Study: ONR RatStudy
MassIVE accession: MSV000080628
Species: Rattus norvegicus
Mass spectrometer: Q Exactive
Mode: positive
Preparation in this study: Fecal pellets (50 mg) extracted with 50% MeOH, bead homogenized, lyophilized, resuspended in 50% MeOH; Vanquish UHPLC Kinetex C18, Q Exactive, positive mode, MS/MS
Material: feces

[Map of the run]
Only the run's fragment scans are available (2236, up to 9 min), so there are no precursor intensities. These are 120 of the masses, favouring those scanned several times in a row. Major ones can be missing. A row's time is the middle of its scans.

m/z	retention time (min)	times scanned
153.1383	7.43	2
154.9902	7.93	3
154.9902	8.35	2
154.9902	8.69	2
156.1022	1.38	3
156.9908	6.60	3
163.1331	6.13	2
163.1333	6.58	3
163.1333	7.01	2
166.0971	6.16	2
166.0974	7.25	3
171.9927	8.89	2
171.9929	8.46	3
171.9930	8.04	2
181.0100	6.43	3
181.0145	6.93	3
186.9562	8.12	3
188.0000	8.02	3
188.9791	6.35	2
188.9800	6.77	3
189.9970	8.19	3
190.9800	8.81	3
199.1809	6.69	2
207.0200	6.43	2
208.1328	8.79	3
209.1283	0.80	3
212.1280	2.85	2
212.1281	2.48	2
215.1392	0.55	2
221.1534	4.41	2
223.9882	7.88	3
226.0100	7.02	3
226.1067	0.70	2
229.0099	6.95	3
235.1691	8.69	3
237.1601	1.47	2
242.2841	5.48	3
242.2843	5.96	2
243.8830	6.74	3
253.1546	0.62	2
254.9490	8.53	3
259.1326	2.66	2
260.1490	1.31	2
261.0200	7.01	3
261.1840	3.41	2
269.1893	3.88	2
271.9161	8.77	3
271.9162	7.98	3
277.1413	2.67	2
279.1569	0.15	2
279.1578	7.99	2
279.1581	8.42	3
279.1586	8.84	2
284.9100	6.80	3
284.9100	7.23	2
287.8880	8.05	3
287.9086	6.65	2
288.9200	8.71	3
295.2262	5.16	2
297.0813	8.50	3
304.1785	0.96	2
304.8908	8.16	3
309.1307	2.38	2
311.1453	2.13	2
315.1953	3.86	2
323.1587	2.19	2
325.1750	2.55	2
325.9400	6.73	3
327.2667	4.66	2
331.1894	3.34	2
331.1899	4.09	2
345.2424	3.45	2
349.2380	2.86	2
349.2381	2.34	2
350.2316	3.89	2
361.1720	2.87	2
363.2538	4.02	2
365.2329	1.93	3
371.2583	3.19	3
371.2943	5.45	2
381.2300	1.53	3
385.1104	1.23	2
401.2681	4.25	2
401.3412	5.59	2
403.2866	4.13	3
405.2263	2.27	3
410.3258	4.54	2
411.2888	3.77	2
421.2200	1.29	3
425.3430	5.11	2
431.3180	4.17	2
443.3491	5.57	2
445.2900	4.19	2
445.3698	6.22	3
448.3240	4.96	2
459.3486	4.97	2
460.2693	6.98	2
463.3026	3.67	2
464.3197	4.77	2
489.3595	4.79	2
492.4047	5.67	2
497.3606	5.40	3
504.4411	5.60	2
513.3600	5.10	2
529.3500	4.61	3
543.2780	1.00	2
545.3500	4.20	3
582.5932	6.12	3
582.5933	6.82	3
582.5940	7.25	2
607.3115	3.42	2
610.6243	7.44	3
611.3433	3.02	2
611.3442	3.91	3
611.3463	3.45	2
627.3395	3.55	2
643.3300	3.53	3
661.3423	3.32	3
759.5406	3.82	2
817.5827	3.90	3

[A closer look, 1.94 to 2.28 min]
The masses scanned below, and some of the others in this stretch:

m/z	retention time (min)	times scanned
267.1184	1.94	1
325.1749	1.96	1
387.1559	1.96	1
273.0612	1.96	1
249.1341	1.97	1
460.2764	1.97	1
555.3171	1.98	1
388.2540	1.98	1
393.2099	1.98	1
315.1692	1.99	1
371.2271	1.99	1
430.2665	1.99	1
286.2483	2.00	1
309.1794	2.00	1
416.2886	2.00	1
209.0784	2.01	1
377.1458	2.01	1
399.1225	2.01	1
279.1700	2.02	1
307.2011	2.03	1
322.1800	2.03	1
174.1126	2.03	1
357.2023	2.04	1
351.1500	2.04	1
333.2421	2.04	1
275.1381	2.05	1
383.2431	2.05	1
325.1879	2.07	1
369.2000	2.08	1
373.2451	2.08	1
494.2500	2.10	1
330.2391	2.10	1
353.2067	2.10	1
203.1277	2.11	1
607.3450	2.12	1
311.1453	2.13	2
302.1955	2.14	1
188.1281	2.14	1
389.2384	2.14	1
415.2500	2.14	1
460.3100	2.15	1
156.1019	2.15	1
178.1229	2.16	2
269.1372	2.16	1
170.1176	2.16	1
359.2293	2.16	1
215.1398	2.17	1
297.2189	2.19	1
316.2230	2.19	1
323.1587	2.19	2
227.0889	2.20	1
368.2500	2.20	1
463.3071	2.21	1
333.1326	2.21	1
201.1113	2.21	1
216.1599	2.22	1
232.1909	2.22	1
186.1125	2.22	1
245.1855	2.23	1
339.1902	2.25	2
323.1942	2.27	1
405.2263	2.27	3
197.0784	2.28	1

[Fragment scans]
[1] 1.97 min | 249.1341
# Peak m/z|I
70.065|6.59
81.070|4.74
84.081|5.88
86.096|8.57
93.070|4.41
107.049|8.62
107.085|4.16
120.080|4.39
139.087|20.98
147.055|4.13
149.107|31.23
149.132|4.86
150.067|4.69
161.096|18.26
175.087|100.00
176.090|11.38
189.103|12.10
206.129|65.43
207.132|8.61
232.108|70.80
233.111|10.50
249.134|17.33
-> Tentative composition C12H17N4O2+. Estimated probability 0.67.
Peak formulas, by exact mass:
- 249.134: C12H17N4O2+ precursor
- 232.108: C12H14N3O2+ (NH3 lost)
- 206.129: C11H16N3O+ (HNCO lost)
- 189.103: C11H13N2O+ (CH4N2O lost)
- 175.087: C10H11N2O+ (C2H6N2O lost)
- 150.067: C7H8N3O+ (C5H9NO lost)
- 149.107: C9H13N2+ (C3H4N2O2 lost)
- 147.055: C8H7N2O+ (C4H10N2O lost)
- 139.087: C7H11N2O+ (C5H6N2O lost)
- 120.080: C8H10N+ (C4H7N3O2 lost)
- 107.085: C8H11+ (C4H6N4O2 lost)
- 107.049: C7H7O+ (C5H10N4O lost)
- 93.070: C7H9+ (C5H8N4O2 lost)
- 86.096: C5H12N+ (C7H5N3O2 lost)
- 84.081: C5H10N+ (C7H7N3O2 lost)
- 81.070: C6H9+ (C6H8N4O2 lost)
- 70.065: C4H8N+ (C8H9N3O2 lost)

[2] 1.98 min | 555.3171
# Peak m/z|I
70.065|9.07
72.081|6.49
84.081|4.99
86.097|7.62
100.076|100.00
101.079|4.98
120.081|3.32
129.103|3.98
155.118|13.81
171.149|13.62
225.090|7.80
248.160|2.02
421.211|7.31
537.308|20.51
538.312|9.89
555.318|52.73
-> Tentative composition C30H43N4O6+. A better scan would help confirm this. Estimated probability 0.69.
Peak formulas, by exact mass:
- 555.318: C30H43N4O6+ precursor
- 537.308: C30H41N4O5+ (H2O lost)
- 421.211: C25H29N2O4+ (C5H14N2O2 lost)
- 225.090: C15H13O2+
- 171.149: C9H19N2O+
- 155.118: C8H15N2O+
- 100.076: C5H10NO+
- 86.097: C5H12N+
- 84.081: C5H10N+
- 72.081: C4H10N+
- 70.065: C4H8N+

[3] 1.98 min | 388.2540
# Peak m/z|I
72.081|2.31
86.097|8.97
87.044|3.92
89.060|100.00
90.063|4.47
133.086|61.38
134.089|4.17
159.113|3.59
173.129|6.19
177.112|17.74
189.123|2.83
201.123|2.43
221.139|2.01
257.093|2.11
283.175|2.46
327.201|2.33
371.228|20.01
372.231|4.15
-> [M+NH4]+ of C16H34O9, probably Octaethylene glycol, OCCOCCOCCOCCOCCOCCOCCOCCO. Estimated probability 0.88.
Ranked candidates for C16H34O9 [M+NH4]+:
- Octaethylene glycol, OCCOCCOCCOCCOCCOCCOCCOCCO 88%
- other 12%
Peak formulas, by exact mass:
- 371.228: C16H35O9+ (NH3 lost)
- 177.112: C8H17O4+ (piece *CCOCCOCCOCCO)
- 133.086: C6H13O3+ (piece *CCOCCOCCO)
- 89.060: C4H9O2+ (piece *CCOCCO)

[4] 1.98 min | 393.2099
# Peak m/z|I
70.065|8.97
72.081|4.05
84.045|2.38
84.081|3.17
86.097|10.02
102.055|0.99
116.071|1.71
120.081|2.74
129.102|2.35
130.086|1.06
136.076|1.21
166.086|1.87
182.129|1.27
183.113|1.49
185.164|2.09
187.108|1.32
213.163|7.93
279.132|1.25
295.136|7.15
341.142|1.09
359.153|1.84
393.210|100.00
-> Appears at about the same time as scan 3, and the two masses fit one molecule, C16H34O9, as [M+NH4]+ there and [M+Na]+ here. Without that clue: Small ions: 136.076 C8H10NO+, 130.086 C6H12NO2+, 120.081 C8H10N+, 116.071 C5H10NO2+, 102.055 C4H8NO2+, 86.097 C5H12N+, 84.081 C5H10N+, 84.045 C4H6NO+, 72.081 C4H10N+, 70.065 C4H8N+. Possible markers: 120.081 (phenylalanine immonium), 86.097 (leucine or isoleucine immonium), 84.081 (lysine or pipecolate immonium). No formula scored well. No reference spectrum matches.

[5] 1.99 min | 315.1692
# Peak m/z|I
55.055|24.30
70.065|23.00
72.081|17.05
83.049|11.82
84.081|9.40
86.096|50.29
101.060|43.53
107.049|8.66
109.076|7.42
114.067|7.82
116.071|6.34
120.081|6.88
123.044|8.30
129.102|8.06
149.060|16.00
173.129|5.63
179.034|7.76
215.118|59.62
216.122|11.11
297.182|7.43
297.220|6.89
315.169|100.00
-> Tentative composition C18H23N2O3+. This spectrum alone may not be enough to confirm it. Estimated probability 0.54.
Peak formulas, by exact mass:
- 315.169: C18H23N2O3+ precursor
- 215.118: C13H15N2O+ (C5H8O2 lost)
- 173.129: C8H17N2O2+ (C10H6O lost)
- 149.060: C9H9O2+ (C9H14N2O lost)
- 129.102: C6H13N2O+ (C12H10O2 lost)
- 123.044: C7H7O2+ (C11H16N2O lost)
- 120.081: C8H10N+ (C10H13NO3 lost)
- 116.071: C5H10NO2+ (C13H13NO lost)
- 109.076: C6H9N2+
- 107.049: C7H7O+
- 101.060: C5H9O2+
- 86.096: C5H12N+
- 84.081: C5H10N+
- 83.049: C5H7O+
- 72.081: C4H10N+
- 70.065: C4H8N+
- 55.055: C4H7+

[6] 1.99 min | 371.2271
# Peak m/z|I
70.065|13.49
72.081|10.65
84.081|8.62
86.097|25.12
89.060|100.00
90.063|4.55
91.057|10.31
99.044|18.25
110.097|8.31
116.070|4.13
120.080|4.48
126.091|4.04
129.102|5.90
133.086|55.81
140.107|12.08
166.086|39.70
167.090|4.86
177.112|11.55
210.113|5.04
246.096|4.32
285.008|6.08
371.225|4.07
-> Comes out with scan 3, and the two masses fit one molecule, C16H34O9, as [M+NH4]+ there and [M+H]+ here. Without that clue: Small ions: 110.097 C7H12N+, 89.060 C4H9O2+, 86.097 C5H12N+, 84.081 C5H10N+, 72.081 C4H10N+, 70.065 C4H8N+. Possible markers: 89.060 (polyethylene glycol unit), 86.097 (leucine or isoleucine immonium). No formula scored well. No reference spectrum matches.

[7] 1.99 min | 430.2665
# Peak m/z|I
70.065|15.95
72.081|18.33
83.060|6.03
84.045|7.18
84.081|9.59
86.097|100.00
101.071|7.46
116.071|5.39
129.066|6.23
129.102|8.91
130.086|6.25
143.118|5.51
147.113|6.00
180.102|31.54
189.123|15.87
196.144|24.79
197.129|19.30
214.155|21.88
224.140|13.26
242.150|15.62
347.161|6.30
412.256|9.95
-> Ion C19H36N5O6+, likely [M+H]+ of C19H35N5O6; structure open. Estimated probability 0.86. Class: Polypeptides.
Ranked candidates for C19H35N5O6 [M+H]+:
- CC(C)CC(NC(=O)C(N)CCC(N)=O)C(=O)NC(CC(C)C)C(=O)NCC(=O)O 17%
- other 83%
Peak formulas, by exact mass:
- 412.256: C19H34N5O5+ (H2O lost)
- 242.150: C11H20N3O3+ (C8H16N2O3 lost)
- 224.140: C11H18N3O2+
- 214.155: C10H20N3O2+
- 197.129: C10H17N2O2+
- 196.144: C10H18N3O+
- 189.123: C8H17N2O3+
- 180.102: C10H14NO2+
- 147.113: C6H15N2O2+
- 143.118: C7H15N2O+
- 130.086: C6H12NO2+
- 129.102: C6H13N2O+
- 129.066: C5H9N2O2+
- 116.071: C5H10NO2+
- 101.071: C4H9N2O+
- 86.097: C5H12N+
- 84.081: C5H10N+
- 84.045: C4H6NO+
- 83.060: C4H7N2+
- 72.081: C4H10N+
- 70.065: C4H8N+

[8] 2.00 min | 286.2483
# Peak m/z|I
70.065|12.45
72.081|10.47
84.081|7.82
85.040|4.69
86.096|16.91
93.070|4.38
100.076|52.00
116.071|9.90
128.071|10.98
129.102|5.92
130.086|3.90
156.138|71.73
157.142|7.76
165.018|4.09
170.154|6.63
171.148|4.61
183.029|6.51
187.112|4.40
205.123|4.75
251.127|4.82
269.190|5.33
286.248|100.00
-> Ion C15H32N3O2+, likely [M+H]+ of C15H31N3O2; structure open. Estimated probability 0.82.
Peak formulas, by exact mass:
- 286.248: C15H32N3O2+ precursor
- 171.148: C9H19N2O+ (C6H13NO lost)
- 170.154: C10H20NO+ (C5H12N2O lost)
- 156.138: C9H18NO+ (C6H14N2O lost)
- 130.086: C6H12NO2+ (C9H20N2 lost)
- 129.102: C6H13N2O+ (C9H19NO lost)
- 128.071: C6H10NO2+ (C9H22N2 lost)
- 116.071: C5H10NO2+ (C10H22N2 lost)
- 100.076: C5H10NO+ (C10H22N2O lost)
- 93.070: C7H9+
- 86.096: C5H12N+
- 85.040: C3H5N2O+
- 84.081: C5H10N+
- 72.081: C4H10N+
- 70.065: C4H8N+

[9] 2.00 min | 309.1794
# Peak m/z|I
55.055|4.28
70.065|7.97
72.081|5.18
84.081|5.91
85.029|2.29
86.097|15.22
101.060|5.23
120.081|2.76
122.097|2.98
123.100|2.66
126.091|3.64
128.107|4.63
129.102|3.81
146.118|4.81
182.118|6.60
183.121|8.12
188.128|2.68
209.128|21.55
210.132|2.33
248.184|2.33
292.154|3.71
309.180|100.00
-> Tentative composition C16H25N2O4+. A better scan would help confirm this. Estimated probability 0.70.
Peak formulas, by exact mass:
- 309.180: C16H25N2O4+ precursor
- 292.154: C16H22NO4+ (NH3 lost)
- 209.128: C11H17N2O2+ (C5H8O2 lost)
- 188.128: C9H18NO3+ (C7H7NO lost)
- 182.118: C10H16NO2+ (C6H9NO2 lost)
- 146.118: C7H16NO2+ (C9H9NO2 lost)
- 129.102: C6H13N2O+ (C10H12O3 lost)
- 128.107: C7H14NO+ (C9H11NO3 lost)
- 126.091: C7H12NO+ (C9H13NO3 lost)
- 122.097: C8H12N+ (C8H13NO4 lost)
- 120.081: C8H10N+ (C8H15NO4 lost)
- 101.060: C5H9O2+
- 86.097: C5H12N+
- 85.029: C4H5O2+
- 84.081: C5H10N+
- 72.081: C4H10N+
- 70.065: C4H8N+
- 55.055: C4H7+

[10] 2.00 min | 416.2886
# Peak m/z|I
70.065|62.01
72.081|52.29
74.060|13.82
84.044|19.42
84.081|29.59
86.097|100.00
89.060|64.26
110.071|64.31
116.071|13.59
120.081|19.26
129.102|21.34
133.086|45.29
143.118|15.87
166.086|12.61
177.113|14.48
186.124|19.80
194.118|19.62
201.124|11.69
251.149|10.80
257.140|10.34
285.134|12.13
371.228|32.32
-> Small ions: 129.102 C6H13N2O+, 120.081 C8H10N+, 116.071 C5H10NO2+, 89.060 C4H9O2+, 86.097 C5H12N+, 84.081 C5H10N+, 84.044 C4H6NO+, 74.060 C3H8NO+, 72.081 C4H10N+, 70.065 C4H8N+. Possible markers: 120.081 (phenylalanine immonium), 89.060 (polyethylene glycol unit), 86.097 (leucine or isoleucine immonium). No formula scored well. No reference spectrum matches.

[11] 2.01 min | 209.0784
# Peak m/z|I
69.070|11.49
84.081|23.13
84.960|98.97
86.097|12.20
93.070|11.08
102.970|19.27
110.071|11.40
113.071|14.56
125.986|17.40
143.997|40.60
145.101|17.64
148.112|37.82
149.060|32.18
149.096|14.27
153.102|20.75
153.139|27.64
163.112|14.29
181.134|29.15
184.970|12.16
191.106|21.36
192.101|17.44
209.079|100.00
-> Small ions: 113.071 C5H9N2O+, 93.070 C7H9+, 69.070 C5H9+. No formula scored well. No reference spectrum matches.

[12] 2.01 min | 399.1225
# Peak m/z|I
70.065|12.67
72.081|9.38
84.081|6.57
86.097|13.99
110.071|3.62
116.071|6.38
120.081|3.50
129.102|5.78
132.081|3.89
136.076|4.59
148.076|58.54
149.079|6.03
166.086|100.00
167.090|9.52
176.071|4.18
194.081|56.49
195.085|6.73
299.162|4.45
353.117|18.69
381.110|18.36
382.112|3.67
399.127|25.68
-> Losses from the precursor: CH2O2 to 353.117. Small ions: 116.071 C5H10NO2+, 86.097 C5H12N+, 84.081 C5H10N+, 72.081 C4H10N+, 70.065 C4H8N+. No formula scored well. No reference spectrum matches.

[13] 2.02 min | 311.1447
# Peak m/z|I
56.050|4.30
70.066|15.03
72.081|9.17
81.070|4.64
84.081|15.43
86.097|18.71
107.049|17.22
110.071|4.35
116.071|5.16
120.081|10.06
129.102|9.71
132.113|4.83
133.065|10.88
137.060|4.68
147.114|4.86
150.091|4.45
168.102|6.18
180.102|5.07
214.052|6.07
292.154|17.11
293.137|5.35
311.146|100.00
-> Small ions: 132.113 C5H14N3O+, 116.071 C5H10NO2+, 86.097 C5H12N+, 84.081 C5H10N+, 81.070 C6H9+, 72.081 C4H10N+, 70.066 C4H8N+, 56.050 C3H6N+. Possible markers: 86.097 (leucine or isoleucine immonium), 84.081 (lysine or pipecolate immonium), 70.066 (proline immonium). No formula scored well. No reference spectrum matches.

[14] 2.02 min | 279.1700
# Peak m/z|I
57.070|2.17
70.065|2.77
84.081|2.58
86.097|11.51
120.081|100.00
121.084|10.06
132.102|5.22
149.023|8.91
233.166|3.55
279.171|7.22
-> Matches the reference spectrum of H-Phe-Leu-OH. Formula C15H22N2O3, ion [M+H]+, structure CC(C)CC(NC(=O)C(N)Cc1ccccc1)C(=O)O. Alternative with the same formula: Phenylalanylisoleucine (CCC(C)C(NC(=O)C(N)Cc1ccccc1)C(=O)O).
Peak formulas, by exact mass:
- 279.171: C15H23N2O3+ precursor
- 233.166: C14H21N2O+ (CH2O2 lost)
- 132.102: C6H14NO2+ (C9H9NO lost)
- 120.081: C8H10N+ (C7H13NO3 lost)
- 86.097: C5H12N+ (C10H11NO3 lost)
- 84.081: C5H10N+ (C10H13NO3 lost)
- 70.065: C4H8N+

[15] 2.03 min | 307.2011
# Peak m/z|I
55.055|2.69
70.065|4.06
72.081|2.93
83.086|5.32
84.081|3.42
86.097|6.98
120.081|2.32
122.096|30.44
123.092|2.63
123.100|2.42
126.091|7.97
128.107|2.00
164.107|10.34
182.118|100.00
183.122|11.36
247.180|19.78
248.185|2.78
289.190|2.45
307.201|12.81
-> Tentative composition C17H27N2O3+. Estimated probability 0.51.
Peak formulas, by exact mass:
- 307.201: C17H27N2O3+ precursor
- 247.180: C15H23N2O+ (C2H4O2 lost)
- 182.118: C10H16NO2+ (C7H11NO lost)
- 164.107: C10H14NO+ (C7H13NO2 lost)
- 126.091: C7H12NO+ (C10H15NO2 lost)
- 122.096: C8H12N+ (C9H15NO3 lost)
- 86.097: C5H12N+
- 83.086: C6H11+
- 70.065: C4H8N+

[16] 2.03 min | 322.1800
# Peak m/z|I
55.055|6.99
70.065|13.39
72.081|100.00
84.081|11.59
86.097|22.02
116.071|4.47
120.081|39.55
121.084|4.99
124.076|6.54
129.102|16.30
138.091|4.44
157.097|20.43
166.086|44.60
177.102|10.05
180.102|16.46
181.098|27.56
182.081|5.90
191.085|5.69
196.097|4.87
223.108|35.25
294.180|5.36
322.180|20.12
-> Small ions: 120.081 C8H10N+, 86.097 C5H12N+, 84.081 C5H10N+, 72.081 C4H10N+, 70.065 C4H8N+, 55.055 C4H7+. Possible markers: 120.081 (phenylalanine immonium), 86.097 (leucine or isoleucine immonium). Tentative formulas, best first: C21H24NO2+ 0.45. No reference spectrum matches.

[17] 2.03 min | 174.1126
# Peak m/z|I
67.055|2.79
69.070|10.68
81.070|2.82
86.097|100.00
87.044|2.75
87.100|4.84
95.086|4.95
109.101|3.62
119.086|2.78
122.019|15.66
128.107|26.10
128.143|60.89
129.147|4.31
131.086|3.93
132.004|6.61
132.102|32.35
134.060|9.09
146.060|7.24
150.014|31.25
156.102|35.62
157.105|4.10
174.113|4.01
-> Ion C8H16NO3+, likely [M+H]+ of C8H15NO3; structure open. Estimated probability 0.96.
Ranked candidates for C8H15NO3 [M+H]+:
- N-acetyl-l-leucine, CC(=O)NC(CC(C)C)C(=O)O 11%
- N-acetyl-d-norleucine, CCCCC(NC(C)=O)C(=O)O 8%
- N-Acetyl-allo-isoleucine, CCC(C)C(NC(C)=O)C(=O)O 4%
- other 77%
Peak formulas, by exact mass:
- 174.113: C8H16NO3+ precursor
- 156.102: C8H14NO2+ (H2O lost)
- 132.102: C6H14NO2+ (C2H2O lost)
- 128.107: C7H14NO+ (CH2O2 lost)
- 95.086: C7H11+ (CH5NO3 lost)
- 86.097: C5H12N+ (C3H4O3 lost)
- 69.070: C5H9+ (C3H7NO3 lost)

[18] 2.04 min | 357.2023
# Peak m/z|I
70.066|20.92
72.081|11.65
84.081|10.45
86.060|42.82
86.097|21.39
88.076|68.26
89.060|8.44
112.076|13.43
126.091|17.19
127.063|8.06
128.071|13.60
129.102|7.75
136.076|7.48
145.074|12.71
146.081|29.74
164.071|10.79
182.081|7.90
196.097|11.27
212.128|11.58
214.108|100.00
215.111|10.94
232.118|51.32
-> Small ions: 146.081 C6H12NO3+, 129.102 C6H13N2O+, 128.071 C6H10NO2+, 89.060 C4H9O2+, 88.076 C4H10NO+, 86.097 C5H12N+, 86.060 C4H8NO+, 84.081 C5H10N+, 72.081 C4H10N+, 70.066 C4H8N+. Possible markers: 86.097 (leucine or isoleucine immonium), 70.066 (proline immonium). Tentative formulas, best first: C17H29N2O6+ 0.42. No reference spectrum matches.

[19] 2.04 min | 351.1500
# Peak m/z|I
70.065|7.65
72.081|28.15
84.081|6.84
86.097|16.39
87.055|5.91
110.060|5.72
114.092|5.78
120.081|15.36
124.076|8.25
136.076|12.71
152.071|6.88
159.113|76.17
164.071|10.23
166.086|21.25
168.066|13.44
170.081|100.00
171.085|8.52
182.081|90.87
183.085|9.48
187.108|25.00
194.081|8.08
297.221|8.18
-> Small ions: 120.081 C8H10N+, 114.092 C6H12NO+, 87.055 C3H7N2O+, 86.097 C5H12N+, 84.081 C5H10N+, 72.081 C4H10N+, 70.065 C4H8N+. Possible markers: 120.081 (phenylalanine immonium), 86.097 (leucine or isoleucine immonium). No formula scored well. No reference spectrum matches.

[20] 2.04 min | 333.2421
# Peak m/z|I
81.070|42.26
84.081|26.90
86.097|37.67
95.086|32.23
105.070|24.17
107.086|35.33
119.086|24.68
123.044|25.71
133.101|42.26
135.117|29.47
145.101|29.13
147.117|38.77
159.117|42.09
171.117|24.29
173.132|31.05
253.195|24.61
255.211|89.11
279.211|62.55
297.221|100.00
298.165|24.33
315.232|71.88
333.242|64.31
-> Losses from the precursor: H2O to 315.232, 2 H2O to 297.221, 3 H2O to 279.211. Small ions: 173.132 C13H17+, 171.117 C13H15+, 159.117 C12H15+, 147.117 C11H15+, 145.101 C11H13+, 135.117 C10H15+, 133.101 C10H13+, 119.086 C9H11+, 107.086 C8H11+, 105.070 C8H9+, 95.086 C7H11+, 86.097 C5H12N+, 84.081 C5H10N+, 81.070 C6H9+. Possible markers: 86.097 (leucine or isoleucine immonium), 84.081 (lysine or pipecolate immonium). No formula scored well. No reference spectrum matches.

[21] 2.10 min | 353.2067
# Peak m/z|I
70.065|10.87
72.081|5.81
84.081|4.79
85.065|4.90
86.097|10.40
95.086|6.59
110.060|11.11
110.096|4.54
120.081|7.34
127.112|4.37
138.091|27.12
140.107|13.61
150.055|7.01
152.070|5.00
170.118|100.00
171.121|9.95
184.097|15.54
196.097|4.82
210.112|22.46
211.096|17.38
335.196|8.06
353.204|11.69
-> Formula C18H28N2O5 ([M+H]+), rings plus double bonds: 6. No structure assigned.
Peak formulas, by exact mass:
- 353.204: C18H29N2O5+ precursor
- 335.196: C18H27N2O4+ (H2O lost)
- 211.096: C11H15O4+ (C7H14N2O lost)
- 210.112: C11H16NO3+ (C7H13NO2 lost)
- 196.097: C10H14NO3+ (C8H15NO2 lost)
- 184.097: C9H14NO3+ (C9H15NO2 lost)
- 170.118: C9H16NO2+ (C9H13NO3 lost)
- 152.070: C8H10NO2+
- 150.055: C8H8NO2+
- 140.107: C8H14NO+
- 138.091: C8H12NO+
- 127.112: C8H15O+
- 120.081: C8H10N+
- 110.096: C7H12N+
- 110.060: C6H8NO+
- 95.086: C7H11+
- 86.097: C5H12N+
- 85.065: C5H9O+
- 84.081: C5H10N+
- 72.081: C4H10N+
- 70.065: C4H8N+

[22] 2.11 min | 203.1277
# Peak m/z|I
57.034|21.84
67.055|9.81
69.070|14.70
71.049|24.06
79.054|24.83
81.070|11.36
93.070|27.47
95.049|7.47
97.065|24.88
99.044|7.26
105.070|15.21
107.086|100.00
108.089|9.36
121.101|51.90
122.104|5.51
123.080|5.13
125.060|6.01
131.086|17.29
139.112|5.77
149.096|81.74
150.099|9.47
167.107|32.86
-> Ion C10H19O4+, likely [M+H]+ of C10H18O4; structure open. Estimated probability 0.96.
Peak formulas, by exact mass:
- 167.107: C10H15O2+ (2 H2O lost)
- 149.096: C10H13O+ (3 H2O lost)
- 139.112: C9H15O+ (CH2O2 + H2O lost)
- 131.086: C10H11+
- 125.060: C7H9O2+
- 123.080: C8H11O+
- 107.086: C8H11+
- 105.070: C8H9+
- 99.044: C5H7O2+ (C5H12O2 lost)
- 97.065: C6H9O+ (C4H10O3 lost)
- 95.049: C6H7O+
- 93.070: C7H9+
- 81.070: C6H9+ (C4H10O4 lost)
- 79.054: C6H7+
- 71.049: C4H7O+ (C6H12O3 lost)
- 69.070: C5H9+ (C5H10O4 lost)
- 67.055: C5H7+ (C5H12O4 lost)
- 57.034: C3H5O+ (C7H14O3 lost)

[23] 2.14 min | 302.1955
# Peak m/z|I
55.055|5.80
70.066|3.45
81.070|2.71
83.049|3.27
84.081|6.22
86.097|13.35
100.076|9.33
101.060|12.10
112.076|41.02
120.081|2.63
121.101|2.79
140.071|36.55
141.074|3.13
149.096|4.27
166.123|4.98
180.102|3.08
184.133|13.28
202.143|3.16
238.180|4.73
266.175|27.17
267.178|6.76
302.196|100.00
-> Ion C15H28NO5+, likely [M+H]+ of C15H27NO5; structure open. Estimated probability 0.89.
Peak formulas, by exact mass:
- 302.196: C15H28NO5+ precursor
- 266.175: C15H24NO3+ (2 H2O lost)
- 238.180: C14H24NO2+ (CH2O2 + H2O lost)
- 202.143: C10H20NO3+ (C5H8O2 lost)
- 184.133: C10H18NO2+ (C5H10O3 lost)
- 166.123: C10H16NO+ (C5H12O4 lost)
- 149.096: C10H13O+
- 140.071: C7H10NO2+ (C8H18O3 lost)
- 120.081: C8H10N+
- 112.076: C6H10NO+ (C9H18O4 lost)
- 101.060: C5H9O2+
- 100.076: C5H10NO+
- 86.097: C5H12N+
- 84.081: C5H10N+
- 83.049: C5H7O+
- 81.070: C6H9+
- 70.066: C4H8N+
- 55.055: C4H7+

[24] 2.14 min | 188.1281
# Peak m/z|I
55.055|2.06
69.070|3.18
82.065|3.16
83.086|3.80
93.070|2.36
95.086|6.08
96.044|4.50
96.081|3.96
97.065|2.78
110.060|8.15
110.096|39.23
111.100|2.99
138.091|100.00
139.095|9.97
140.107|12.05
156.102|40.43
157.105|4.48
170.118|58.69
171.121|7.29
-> Ion C9H18NO3+, likely [M+H]+ of C9H17NO3; structure open. Estimated probability 0.99.
Peak formulas, by exact mass:
- 170.118: C9H16NO2+ (H2O lost)
- 156.102: C8H14NO2+ (CH4O lost)
- 140.107: C8H14NO+ (CH4O2 lost)
- 138.091: C8H12NO+
- 110.096: C7H12N+ (C2H6O3 lost)
- 110.060: C6H8NO+
- 96.044: C5H6NO+
- 95.086: C7H11+ (C2H7NO3 lost)

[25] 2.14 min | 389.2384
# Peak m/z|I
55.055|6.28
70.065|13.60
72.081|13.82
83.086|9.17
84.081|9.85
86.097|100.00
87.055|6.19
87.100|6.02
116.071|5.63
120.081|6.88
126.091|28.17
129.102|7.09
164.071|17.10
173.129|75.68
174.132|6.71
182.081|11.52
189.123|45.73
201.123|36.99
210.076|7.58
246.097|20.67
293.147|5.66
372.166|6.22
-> Ion C17H33N4O6+, likely [M+H]+ of C17H32N4O6; structure open. Estimated probability 0.92.
Ranked candidates for C17H32N4O6 [M+H]+:
- CC(C)CC(NC(=O)C(N)CO)C(=O)NC(CC(C)C)C(=O)NCC(=O)O (in silico) 12%
- CCC(C)C(NC(=O)C(N)CO)C(=O)NC(CC(C)C)C(=O)NCC(=O)O (in silico) 3%
- other 85%
Peak formulas, by exact mass:
- 293.147: C10H21N4O6+ (C7H12 lost)
- 246.097: C10H16NO6+ (C7H17N3 lost)
- 210.076: C10H12NO4+
- 201.123: C9H17N2O3+ (C8H16N2O3 lost)
- 189.123: C8H17N2O3+
- 182.081: C9H12NO3+
- 173.129: C8H17N2O2+
- 164.071: C9H10NO2+
- 129.102: C6H13N2O+
- 126.091: C7H12NO+
- 120.081: C8H10N+
- 116.071: C5H10NO2+
- 87.055: C3H7N2O+
- 86.097: C5H12N+
- 84.081: C5H10N+
- 83.086: C6H11+
- 72.081: C4H10N+
- 70.065: C4H8N+
- 55.055: C4H7+

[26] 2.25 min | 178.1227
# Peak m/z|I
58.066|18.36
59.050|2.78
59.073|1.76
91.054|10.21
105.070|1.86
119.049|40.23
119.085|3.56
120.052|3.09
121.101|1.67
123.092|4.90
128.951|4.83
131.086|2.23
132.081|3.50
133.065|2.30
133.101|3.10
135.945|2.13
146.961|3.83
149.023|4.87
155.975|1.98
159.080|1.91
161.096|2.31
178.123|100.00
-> The ion is C11H16NO+. Estimated probability 1.00.
Ranked candidates for C11H16NO [M]+:
- (2-formylphenyl)methyl-trimethylazanium, C[N+](C)(C)Cc1ccccc1C=O 16%
- trimethyl(phenacyl)azanium, C[N+](C)(C)CC(=O)c1ccccc1 9%
- (3-formylphenyl)methyl-trimethylazanium, C[N+](C)(C)Cc1cccc(C=O)c1 6%
- other 69%
Peak formulas, by exact mass:
- 178.123: C11H16NO+ precursor
- 161.096: C11H13O+ (NH3 lost)
- 133.101: C10H13+ (CH3NO lost)
- 133.065: C9H9O+ (C2H7N lost)
- 132.081: C9H10N+ (C2H6O lost)
- 131.086: C10H11+ (CH5NO lost)
- 119.085: C9H11+ (C2H5NO lost)
- 119.049: C8H7O+ (C3H9N lost)
- 105.070: C8H9+ (C3H7NO lost)
- 91.054: C7H7+ (C4H9NO lost)
- 59.050: C3H7O+ (C8H9N lost)
- 58.066: C3H8N+ (C8H8O lost)

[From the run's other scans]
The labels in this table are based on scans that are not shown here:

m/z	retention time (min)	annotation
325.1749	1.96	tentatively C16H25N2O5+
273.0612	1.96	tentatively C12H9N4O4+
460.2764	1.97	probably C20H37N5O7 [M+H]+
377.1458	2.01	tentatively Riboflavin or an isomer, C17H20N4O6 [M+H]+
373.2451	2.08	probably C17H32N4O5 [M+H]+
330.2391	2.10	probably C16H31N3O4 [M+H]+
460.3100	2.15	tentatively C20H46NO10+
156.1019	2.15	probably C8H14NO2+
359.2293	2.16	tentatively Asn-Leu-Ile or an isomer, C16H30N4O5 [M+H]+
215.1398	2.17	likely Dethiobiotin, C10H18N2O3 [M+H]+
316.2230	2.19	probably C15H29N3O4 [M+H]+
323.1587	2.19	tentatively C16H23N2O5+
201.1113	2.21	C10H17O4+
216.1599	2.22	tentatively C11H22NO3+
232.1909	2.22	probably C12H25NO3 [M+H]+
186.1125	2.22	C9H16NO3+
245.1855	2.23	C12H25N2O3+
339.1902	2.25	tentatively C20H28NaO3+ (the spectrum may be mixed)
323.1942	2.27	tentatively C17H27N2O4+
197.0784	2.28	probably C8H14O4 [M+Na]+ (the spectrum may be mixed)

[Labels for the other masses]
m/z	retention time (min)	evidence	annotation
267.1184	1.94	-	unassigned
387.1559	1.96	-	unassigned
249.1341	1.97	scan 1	tentatively C12H17N4O2+
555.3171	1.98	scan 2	tentatively C30H43N4O6+
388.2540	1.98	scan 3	likely Octaethylene glycol, C16H34O9 [M+NH4]+, usually a lab contaminant
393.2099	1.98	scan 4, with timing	probably [M+Na]+ of the molecule that gives 388.2540 (likely Octaethylene glycol), usually a lab contaminant
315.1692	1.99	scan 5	tentatively C18H23N2O3+
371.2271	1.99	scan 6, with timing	probably [M+H]+ of the molecule that gives 388.2540 (likely Octaethylene glycol), usually a lab contaminant
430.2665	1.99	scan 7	probably C19H35N5O6 [M+H]+
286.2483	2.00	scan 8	probably C15H31N3O2 [M+H]+
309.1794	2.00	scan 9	tentatively C16H25N2O4+
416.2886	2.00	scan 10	unassigned
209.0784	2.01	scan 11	unassigned
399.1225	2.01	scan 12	unassigned
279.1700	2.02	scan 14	putatively H-Phe-Leu-OH or an isomer, C15H22N2O3 [M+H]+
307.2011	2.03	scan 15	tentatively C17H27N2O3+
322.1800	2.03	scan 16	unassigned
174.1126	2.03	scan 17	probably C8H15NO3 [M+H]+
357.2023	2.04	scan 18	unassigned
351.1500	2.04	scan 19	unassigned
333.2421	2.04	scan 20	unassigned
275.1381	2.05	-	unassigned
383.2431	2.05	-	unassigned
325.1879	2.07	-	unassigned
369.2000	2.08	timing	probably [2M+Na]+ of the molecule that gives 174.1126 (C8H15NO3)
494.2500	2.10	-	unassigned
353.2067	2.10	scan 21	probably C18H28N2O5 [M+H]+
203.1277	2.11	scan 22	probably C10H18O4 [M+H]+
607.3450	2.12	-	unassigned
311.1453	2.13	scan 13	unassigned
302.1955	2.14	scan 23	probably C15H27NO5 [M+H]+
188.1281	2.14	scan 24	probably C9H17NO3 [M+H]+
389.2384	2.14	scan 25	probably C17H32N4O6 [M+H]+
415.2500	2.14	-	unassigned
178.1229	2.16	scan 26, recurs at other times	C11H16NO+ (perhaps background, or a peak's tail)
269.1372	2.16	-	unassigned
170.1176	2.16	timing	probably [M+H-H2O]+ of the molecule that gives 188.1281 (C9H17NO3)
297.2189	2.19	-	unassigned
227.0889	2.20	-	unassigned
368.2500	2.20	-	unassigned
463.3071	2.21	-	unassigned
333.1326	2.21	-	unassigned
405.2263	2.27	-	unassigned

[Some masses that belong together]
- At 1.98 min, 3 masses probably come from one molecule, likely Octaethylene glycol (C16H34O9), usually a lab contaminant: 388.2540 [M+NH4]+, 371.2271 [M+H]+ and 393.2099 [M+Na]+.
- At 2.03 min, 2 masses probably come from one molecule, C8H15NO3: 174.1126 [M+H]+ and 369.2000 [2M+Na]+.
- At 2.14 min, 2 masses probably come from one molecule, C9H17NO3: 188.1281 [M+H]+ and 170.1176 [M+H-H2O]+.